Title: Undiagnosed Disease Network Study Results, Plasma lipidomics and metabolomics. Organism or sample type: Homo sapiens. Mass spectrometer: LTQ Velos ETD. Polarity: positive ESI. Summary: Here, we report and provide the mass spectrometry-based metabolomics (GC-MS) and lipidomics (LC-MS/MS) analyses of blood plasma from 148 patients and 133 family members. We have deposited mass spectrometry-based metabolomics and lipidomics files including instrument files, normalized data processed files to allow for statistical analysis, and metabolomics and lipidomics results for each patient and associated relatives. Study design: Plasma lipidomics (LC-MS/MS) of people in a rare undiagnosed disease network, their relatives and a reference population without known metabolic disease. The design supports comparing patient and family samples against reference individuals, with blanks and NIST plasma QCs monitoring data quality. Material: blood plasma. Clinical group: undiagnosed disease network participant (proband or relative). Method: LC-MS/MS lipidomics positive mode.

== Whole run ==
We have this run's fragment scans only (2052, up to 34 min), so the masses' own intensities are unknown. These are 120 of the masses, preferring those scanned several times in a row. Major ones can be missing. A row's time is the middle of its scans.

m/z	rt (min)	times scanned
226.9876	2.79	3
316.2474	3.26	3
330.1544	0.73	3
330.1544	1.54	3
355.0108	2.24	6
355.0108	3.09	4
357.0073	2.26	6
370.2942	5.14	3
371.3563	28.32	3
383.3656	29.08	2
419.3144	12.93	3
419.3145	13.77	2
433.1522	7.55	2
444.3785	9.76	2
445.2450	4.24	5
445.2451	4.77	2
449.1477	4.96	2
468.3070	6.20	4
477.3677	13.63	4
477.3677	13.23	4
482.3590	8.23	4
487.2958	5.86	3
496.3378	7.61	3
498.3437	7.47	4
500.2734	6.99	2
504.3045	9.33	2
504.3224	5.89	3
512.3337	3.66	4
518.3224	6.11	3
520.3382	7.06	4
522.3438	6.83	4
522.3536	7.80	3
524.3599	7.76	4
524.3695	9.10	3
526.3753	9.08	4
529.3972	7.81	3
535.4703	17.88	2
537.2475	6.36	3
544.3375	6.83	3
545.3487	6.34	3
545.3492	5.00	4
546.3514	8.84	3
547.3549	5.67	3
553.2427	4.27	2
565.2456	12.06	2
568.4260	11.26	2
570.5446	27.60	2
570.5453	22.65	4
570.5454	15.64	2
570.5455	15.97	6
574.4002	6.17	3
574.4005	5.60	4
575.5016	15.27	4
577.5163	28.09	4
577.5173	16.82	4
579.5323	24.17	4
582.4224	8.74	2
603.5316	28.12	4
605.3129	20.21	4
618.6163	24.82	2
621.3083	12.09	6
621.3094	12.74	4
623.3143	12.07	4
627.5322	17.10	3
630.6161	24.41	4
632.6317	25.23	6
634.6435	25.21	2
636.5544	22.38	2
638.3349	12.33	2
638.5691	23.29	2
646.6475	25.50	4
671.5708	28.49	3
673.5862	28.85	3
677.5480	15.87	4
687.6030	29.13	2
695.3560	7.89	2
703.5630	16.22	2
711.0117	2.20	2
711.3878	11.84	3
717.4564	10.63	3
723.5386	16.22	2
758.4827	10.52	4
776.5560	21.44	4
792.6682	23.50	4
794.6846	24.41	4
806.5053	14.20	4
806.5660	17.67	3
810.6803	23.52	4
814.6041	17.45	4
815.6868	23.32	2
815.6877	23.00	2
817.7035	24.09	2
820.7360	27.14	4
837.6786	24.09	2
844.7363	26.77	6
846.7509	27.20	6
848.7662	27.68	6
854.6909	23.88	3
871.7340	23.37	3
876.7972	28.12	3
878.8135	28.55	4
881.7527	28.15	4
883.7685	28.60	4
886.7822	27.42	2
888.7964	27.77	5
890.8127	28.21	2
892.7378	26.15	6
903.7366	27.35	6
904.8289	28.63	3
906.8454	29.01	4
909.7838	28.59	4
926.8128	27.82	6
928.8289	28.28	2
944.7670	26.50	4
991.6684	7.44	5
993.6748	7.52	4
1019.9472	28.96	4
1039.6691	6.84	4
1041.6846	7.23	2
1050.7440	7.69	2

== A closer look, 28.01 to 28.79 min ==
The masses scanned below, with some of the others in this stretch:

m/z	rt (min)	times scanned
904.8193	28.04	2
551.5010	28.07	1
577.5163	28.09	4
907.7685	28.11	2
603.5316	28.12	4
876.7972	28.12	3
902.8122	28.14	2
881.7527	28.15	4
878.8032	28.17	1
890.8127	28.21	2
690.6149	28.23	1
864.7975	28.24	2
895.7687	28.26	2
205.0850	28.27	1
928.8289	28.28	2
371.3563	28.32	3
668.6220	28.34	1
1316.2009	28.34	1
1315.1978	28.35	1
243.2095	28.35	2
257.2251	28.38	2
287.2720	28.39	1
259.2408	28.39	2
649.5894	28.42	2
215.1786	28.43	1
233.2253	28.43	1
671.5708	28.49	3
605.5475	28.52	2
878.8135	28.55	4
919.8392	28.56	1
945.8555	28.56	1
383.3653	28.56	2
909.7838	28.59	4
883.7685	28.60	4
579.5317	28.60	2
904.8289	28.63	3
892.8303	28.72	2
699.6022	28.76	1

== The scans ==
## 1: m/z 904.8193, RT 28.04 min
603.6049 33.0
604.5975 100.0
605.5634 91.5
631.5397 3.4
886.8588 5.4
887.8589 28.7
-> Ion formula probably C57H108NO6+. The selected precursor is its M+2 isotope peak.

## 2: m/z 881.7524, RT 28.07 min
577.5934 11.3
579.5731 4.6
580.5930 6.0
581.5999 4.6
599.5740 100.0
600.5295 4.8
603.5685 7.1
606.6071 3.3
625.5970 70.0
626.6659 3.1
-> Likely formula C55H102O6 ([M+Na]+, ion C55H102NaO6+). Estimated probability 0.90. Class: Glycerolipids. This scan alone may not settle the call.

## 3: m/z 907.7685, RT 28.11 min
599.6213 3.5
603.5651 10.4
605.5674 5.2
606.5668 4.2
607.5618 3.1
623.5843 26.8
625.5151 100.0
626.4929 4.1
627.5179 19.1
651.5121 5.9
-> Ion formula probably C57H104NaO6+.
Peaks: 603.5651 = C38H76NaO3+

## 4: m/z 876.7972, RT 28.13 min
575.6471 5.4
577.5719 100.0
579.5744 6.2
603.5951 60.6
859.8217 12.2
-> Comes out with scan 2, and the two masses fit one molecule, C55H102O6, as [M+Na]+ there and [M+NH4]+ here. That would make the ion C55H106NO6+.

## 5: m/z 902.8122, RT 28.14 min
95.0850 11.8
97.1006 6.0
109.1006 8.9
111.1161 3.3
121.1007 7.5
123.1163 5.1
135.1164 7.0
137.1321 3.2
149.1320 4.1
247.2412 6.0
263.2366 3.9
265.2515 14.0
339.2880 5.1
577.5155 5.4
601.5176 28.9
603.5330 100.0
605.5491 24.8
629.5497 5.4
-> triacylglycerol; TG 54:3; C57H104O6; [M+NH4]+.
Peaks: 95.0850 = C7H11+; 97.1006 = C7H13+; 109.1006 = C8H13+; 121.1007 = C9H13+; 123.1163 = C9H15+; 135.1164 = C10H15+; 149.1320 = C11H17+; 247.2412 = C18H31+; 265.2515 = C18H33O+; 339.2880 = C21H39O3+; 577.5155 = C37H69O4+; 601.5176 = C39H69O4+; 603.5330 = C39H71O4+; 605.5491 = C39H73O4+; 629.5497 = C41H73O4+

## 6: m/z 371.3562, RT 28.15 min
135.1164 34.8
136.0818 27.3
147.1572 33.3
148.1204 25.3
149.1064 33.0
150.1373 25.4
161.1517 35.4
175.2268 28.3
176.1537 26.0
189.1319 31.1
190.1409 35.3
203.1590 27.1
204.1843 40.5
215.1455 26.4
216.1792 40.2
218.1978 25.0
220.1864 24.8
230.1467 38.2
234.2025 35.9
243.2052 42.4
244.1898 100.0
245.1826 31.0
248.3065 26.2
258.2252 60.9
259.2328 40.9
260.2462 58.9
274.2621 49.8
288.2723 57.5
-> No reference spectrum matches. No confident formula. Small ions: 149.1064 C9H13N2+, 135.1164 C10H15+.

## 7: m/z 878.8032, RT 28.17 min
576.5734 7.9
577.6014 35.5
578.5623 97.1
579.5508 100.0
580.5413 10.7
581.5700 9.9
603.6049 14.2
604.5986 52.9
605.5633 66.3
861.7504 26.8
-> The ion is C55H106NO6+. The selected precursor is its M+2 isotope peak.

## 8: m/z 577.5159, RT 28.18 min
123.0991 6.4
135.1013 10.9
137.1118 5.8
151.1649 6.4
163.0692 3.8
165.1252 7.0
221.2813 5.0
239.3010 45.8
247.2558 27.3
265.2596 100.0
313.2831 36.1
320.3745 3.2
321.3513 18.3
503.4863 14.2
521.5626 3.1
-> The ion is C37H69O4+. This scan alone may not settle the call.

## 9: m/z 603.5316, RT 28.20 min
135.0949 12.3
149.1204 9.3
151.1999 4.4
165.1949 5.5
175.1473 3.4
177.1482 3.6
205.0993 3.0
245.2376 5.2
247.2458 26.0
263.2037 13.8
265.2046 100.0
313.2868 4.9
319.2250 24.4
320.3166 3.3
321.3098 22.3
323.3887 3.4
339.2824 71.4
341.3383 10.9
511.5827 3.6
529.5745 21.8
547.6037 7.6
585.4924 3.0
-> Ion formula probably C39H71O4+. Much of the strong signal is not assigned to this ion.

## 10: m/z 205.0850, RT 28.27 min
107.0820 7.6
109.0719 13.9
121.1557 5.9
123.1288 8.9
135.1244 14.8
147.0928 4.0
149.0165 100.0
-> Ion formula probably C12H13O3+. This scan alone may not settle the call. Much of the strong signal is not assigned to this ion.

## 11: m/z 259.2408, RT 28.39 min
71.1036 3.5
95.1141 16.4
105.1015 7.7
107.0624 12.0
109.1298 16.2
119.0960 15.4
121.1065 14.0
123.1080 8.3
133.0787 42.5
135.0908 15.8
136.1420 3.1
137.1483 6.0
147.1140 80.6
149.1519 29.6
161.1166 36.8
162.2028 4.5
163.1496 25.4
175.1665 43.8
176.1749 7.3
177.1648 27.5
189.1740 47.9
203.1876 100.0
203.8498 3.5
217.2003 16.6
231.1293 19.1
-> The ion is C19H31+. This scan alone may not settle the call. Much of the strong signal is not assigned to this ion.

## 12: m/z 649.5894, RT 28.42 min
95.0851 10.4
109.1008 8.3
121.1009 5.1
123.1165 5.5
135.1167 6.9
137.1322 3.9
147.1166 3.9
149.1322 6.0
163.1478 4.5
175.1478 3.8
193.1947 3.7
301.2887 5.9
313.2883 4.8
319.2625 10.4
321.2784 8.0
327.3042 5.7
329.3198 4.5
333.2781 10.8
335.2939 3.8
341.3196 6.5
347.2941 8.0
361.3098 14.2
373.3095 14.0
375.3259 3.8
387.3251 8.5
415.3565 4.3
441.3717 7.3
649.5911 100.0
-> Ion formula probably C45H77O2+. Estimated probability 0.77.
Peaks: 95.0851 = C7H11+; 109.1008 = C8H13+; 121.1009 = C9H13+; 123.1165 = C9H15+; 135.1167 = C10H15+; 137.1322 = C10H17+; 147.1166 = C11H15+; 149.1322 = C11H17+; 163.1478 = C12H19+; 175.1478 = C13H19+; 193.1947 = C14H25+; 301.2887 = C22H37+; 313.2883 = C23H37+; 319.2625 = C21H35O2+; 321.2784 = C21H37O2+; 327.3042 = C24H39+; 329.3198 = C24H41+; 333.2781 = C22H37O2+; 335.2939 = C22H39O2+; 341.3196 = C25H41+; 347.2941 = C23H39O2+; 361.3098 = C24H41O2+; 373.3095 = C25H41O2+; 375.3259 = C25H43O2+; 387.3251 = C26H43O2+; 415.3565 = C28H47O2+; 441.3717 = C30H49O2+; 649.5911 = C45H77O2+ precursor

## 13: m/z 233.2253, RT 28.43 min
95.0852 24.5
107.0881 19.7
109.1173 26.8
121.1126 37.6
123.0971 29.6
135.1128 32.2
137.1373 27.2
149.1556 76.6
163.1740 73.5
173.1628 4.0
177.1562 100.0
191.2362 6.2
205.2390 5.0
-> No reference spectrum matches. No confident formula. Small ions: 95.0852 C7H11+.

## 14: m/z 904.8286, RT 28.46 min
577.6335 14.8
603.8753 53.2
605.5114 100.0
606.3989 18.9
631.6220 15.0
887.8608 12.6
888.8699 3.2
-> The ion is C57H110NO6+. This scan alone may not settle the call.

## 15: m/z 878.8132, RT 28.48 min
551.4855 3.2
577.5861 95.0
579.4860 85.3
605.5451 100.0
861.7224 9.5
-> Ion formula probably C55H108NO6+.

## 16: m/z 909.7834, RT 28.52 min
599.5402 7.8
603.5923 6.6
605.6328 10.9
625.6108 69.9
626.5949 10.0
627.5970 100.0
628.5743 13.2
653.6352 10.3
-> The ion is C57H106NaO6+. This scan alone may not settle the call.

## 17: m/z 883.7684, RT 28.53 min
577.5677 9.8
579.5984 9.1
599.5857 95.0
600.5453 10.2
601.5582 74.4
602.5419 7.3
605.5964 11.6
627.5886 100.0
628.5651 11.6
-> The ion is C55H104NaO6+. This scan alone may not settle the call.

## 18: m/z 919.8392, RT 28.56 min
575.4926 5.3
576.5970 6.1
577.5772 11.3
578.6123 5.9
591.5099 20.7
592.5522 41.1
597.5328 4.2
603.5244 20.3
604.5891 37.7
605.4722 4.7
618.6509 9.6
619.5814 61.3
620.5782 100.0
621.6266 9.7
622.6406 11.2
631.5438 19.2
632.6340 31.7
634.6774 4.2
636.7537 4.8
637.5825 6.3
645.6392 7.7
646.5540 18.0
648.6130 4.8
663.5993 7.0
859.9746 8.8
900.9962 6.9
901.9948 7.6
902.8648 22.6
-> Ion formula probably C57H111N2O6+. This ion alone may not settle the call.

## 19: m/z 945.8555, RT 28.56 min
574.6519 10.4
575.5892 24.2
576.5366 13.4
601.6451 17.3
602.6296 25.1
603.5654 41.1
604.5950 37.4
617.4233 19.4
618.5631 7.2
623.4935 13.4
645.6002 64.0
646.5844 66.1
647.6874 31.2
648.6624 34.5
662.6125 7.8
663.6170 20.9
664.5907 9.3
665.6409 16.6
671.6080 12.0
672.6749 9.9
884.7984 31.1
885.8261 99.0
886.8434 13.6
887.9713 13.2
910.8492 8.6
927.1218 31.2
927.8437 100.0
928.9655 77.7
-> Ion formula probably C59H113N2O6+. This ion alone may not settle the call. Estimated probability 0.87.
Peaks: 603.5654 = C35H75N2O5+; 618.5631 = C36H76NO6+; 645.6002 = C39H81O6+; 648.6624 = C43H86NO2+; 665.6409 = C43H85O4+; 671.6080 = C43H79N2O3+; 885.8261 = C58H109O5+ (loss of CH4N2O); 886.8434 = C57H110N2O4+•; 927.8437 = C59H111N2O5+ (loss of H2O)

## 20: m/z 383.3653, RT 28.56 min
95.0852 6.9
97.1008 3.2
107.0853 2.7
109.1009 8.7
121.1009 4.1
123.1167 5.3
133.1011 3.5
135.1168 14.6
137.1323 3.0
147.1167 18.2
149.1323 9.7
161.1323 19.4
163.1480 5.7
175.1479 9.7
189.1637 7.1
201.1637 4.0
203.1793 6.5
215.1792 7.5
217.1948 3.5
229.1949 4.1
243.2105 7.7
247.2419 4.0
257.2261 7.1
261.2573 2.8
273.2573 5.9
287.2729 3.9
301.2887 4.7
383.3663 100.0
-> The ion is C28H47+. Estimated probability 1.00. Class: Steroids and steroid derivatives.
Peaks: 95.0852 = C7H11+; 97.1008 = C7H13+; 107.0853 = C8H11+; 109.1009 = C8H13+; 121.1009 = C9H13+; 123.1167 = C9H15+; 133.1011 = C10H13+; 135.1168 = C10H15+; 137.1323 = C10H17+; 147.1167 = C11H15+; 149.1323 = C11H17+; 161.1323 = C12H17+; 163.1480 = C12H19+; 175.1479 = C13H19+; 189.1637 = C14H21+; 201.1637 = C15H21+; 203.1793 = C15H23+; 215.1792 = C16H23+; 217.1948 = C16H25+; 229.1949 = C17H25+; 243.2105 = C18H27+; 247.2419 = C18H31+; 257.2261 = C19H29+; 261.2573 = C19H33+; 273.2573 = C20H33+; 287.2729 = C21H35+ (loss of C7H12); 301.2887 = C22H37+ (loss of C6H10); 383.3663 = C28H47+ precursor

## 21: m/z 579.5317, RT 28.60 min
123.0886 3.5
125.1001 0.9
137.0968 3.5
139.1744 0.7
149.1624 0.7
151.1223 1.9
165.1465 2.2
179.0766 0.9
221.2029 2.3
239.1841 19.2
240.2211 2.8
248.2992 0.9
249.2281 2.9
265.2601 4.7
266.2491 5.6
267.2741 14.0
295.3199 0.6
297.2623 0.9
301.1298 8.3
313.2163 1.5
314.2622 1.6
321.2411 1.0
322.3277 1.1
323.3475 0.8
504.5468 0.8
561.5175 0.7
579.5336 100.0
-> The ion is C37H71O4+. This scan alone may not settle the call.

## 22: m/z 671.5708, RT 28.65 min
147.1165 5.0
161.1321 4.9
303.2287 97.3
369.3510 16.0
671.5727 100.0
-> [M+Na]+ of C45H76O2. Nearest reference: CE 18:2; the fit is partial.
Peaks: 161.1321 = C12H17+; 303.2287 = C18H32NaO2+; 369.3510 = C27H45+; 671.5727 = C45H76NaO2+ precursor

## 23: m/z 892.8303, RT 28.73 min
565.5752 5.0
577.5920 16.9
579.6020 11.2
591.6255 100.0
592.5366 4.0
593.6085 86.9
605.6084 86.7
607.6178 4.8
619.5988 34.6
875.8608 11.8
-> The ion is C56H110NO6+. Estimated probability 0.98. Class: Glycerolipids. This scan alone may not settle the call.
Peaks: 577.5920 = C39H77O2+; 619.5988 = C41H79O3+

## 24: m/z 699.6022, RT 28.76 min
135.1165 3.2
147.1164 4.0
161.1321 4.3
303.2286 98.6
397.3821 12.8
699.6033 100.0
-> Likely SE 29:1/18:2, CCCCCC=CCC=CCCCCCCCC(=O)OC1CCC2(C)C(=CCC3C2CCC2(C)C(C(C)CCC(CC)C(C)C)CCC32)C1 or a close isomer (C47H80O2, [M+Na]+). Estimated probability 0.80. Class: Steroids and steroid derivatives.
Peaks: 147.1164 = C11H15+; 161.1321 = C12H17+; 303.2286 = C18H32NaO2+; 397.3821 = C29H49+; 699.6033 = C47H80NaO2+ precursor

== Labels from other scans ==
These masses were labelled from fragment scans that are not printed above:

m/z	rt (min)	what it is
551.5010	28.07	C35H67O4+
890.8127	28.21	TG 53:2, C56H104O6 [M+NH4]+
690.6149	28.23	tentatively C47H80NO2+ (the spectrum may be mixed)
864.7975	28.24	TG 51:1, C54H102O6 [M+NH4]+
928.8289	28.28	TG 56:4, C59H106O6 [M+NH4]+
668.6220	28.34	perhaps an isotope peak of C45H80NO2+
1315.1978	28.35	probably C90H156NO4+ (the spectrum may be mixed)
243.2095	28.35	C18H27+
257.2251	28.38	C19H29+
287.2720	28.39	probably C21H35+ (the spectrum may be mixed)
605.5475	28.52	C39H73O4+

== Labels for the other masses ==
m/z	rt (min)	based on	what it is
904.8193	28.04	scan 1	perhaps an isotope peak of C57H108NO6+
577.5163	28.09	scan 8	probably C37H69O4+
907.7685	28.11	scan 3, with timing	probably [M+Na]+ of the molecule that gives 902.8122 (TG 54:3)
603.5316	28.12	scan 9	tentatively C39H71O4+ (the spectrum may be mixed)
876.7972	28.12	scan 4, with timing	probably [M+NH4]+ of the molecule that gives 881.7527 (C55H102O6)
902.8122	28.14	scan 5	TG 54:3, C57H104O6 [M+NH4]+
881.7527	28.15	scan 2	probably C55H102O6 [M+Na]+
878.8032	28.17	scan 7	perhaps an isotope peak of C55H106NO6+
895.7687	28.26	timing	probably [M+Na]+ of the molecule that gives 890.8127 (TG 53:2)
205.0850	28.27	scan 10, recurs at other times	tentatively C12H13O3+ (the spectrum may be mixed) (perhaps background, or a peak's tail)
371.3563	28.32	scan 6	unknown
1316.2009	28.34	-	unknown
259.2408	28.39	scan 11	probably C19H31+ (the spectrum may be mixed)
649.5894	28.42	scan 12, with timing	probably [M+H]+ of the molecule that gives 671.5708 (tentatively CE 18:2 or an isomer)
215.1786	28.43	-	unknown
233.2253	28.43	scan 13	unknown
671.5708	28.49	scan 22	tentatively CE 18:2 or an isomer, C45H76O2 [M+Na]+
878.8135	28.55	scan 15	tentatively C55H108NO6+
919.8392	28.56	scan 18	tentatively C57H111N2O6+
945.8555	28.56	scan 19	tentatively C59H113N2O6+
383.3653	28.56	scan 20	C28H47+
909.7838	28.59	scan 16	probably C57H106NaO6+
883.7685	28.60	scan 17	probably C55H104NaO6+
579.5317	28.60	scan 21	probably C37H71O4+
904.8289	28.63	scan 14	probably C57H110NO6+
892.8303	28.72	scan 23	probably C56H110NO6+
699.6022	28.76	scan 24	likely SE 29:1/18:2 or an isomer, C47H80O2 [M+Na]+

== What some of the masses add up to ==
- At 28.14 min, 2 masses probably come from one molecule, TG 54:3 (C57H104O6): 902.8122 [M+NH4]+ and 907.7685 [M+Na]+.
- At 28.15 min, 2 masses probably come from one molecule, C55H102O6: 881.7527 [M+Na]+ and 876.7972 [M+NH4]+.
- At 28.21 min, 2 masses probably come from one molecule, TG 53:2 (C56H104O6): 890.8127 [M+NH4]+ and 895.7687 [M+Na]+.
- At 28.49 min, 2 masses probably come from one molecule, tentatively CE 18:2 or an isomer (C45H76O2): 671.5708 [M+Na]+ and 649.5894 [M+H]+.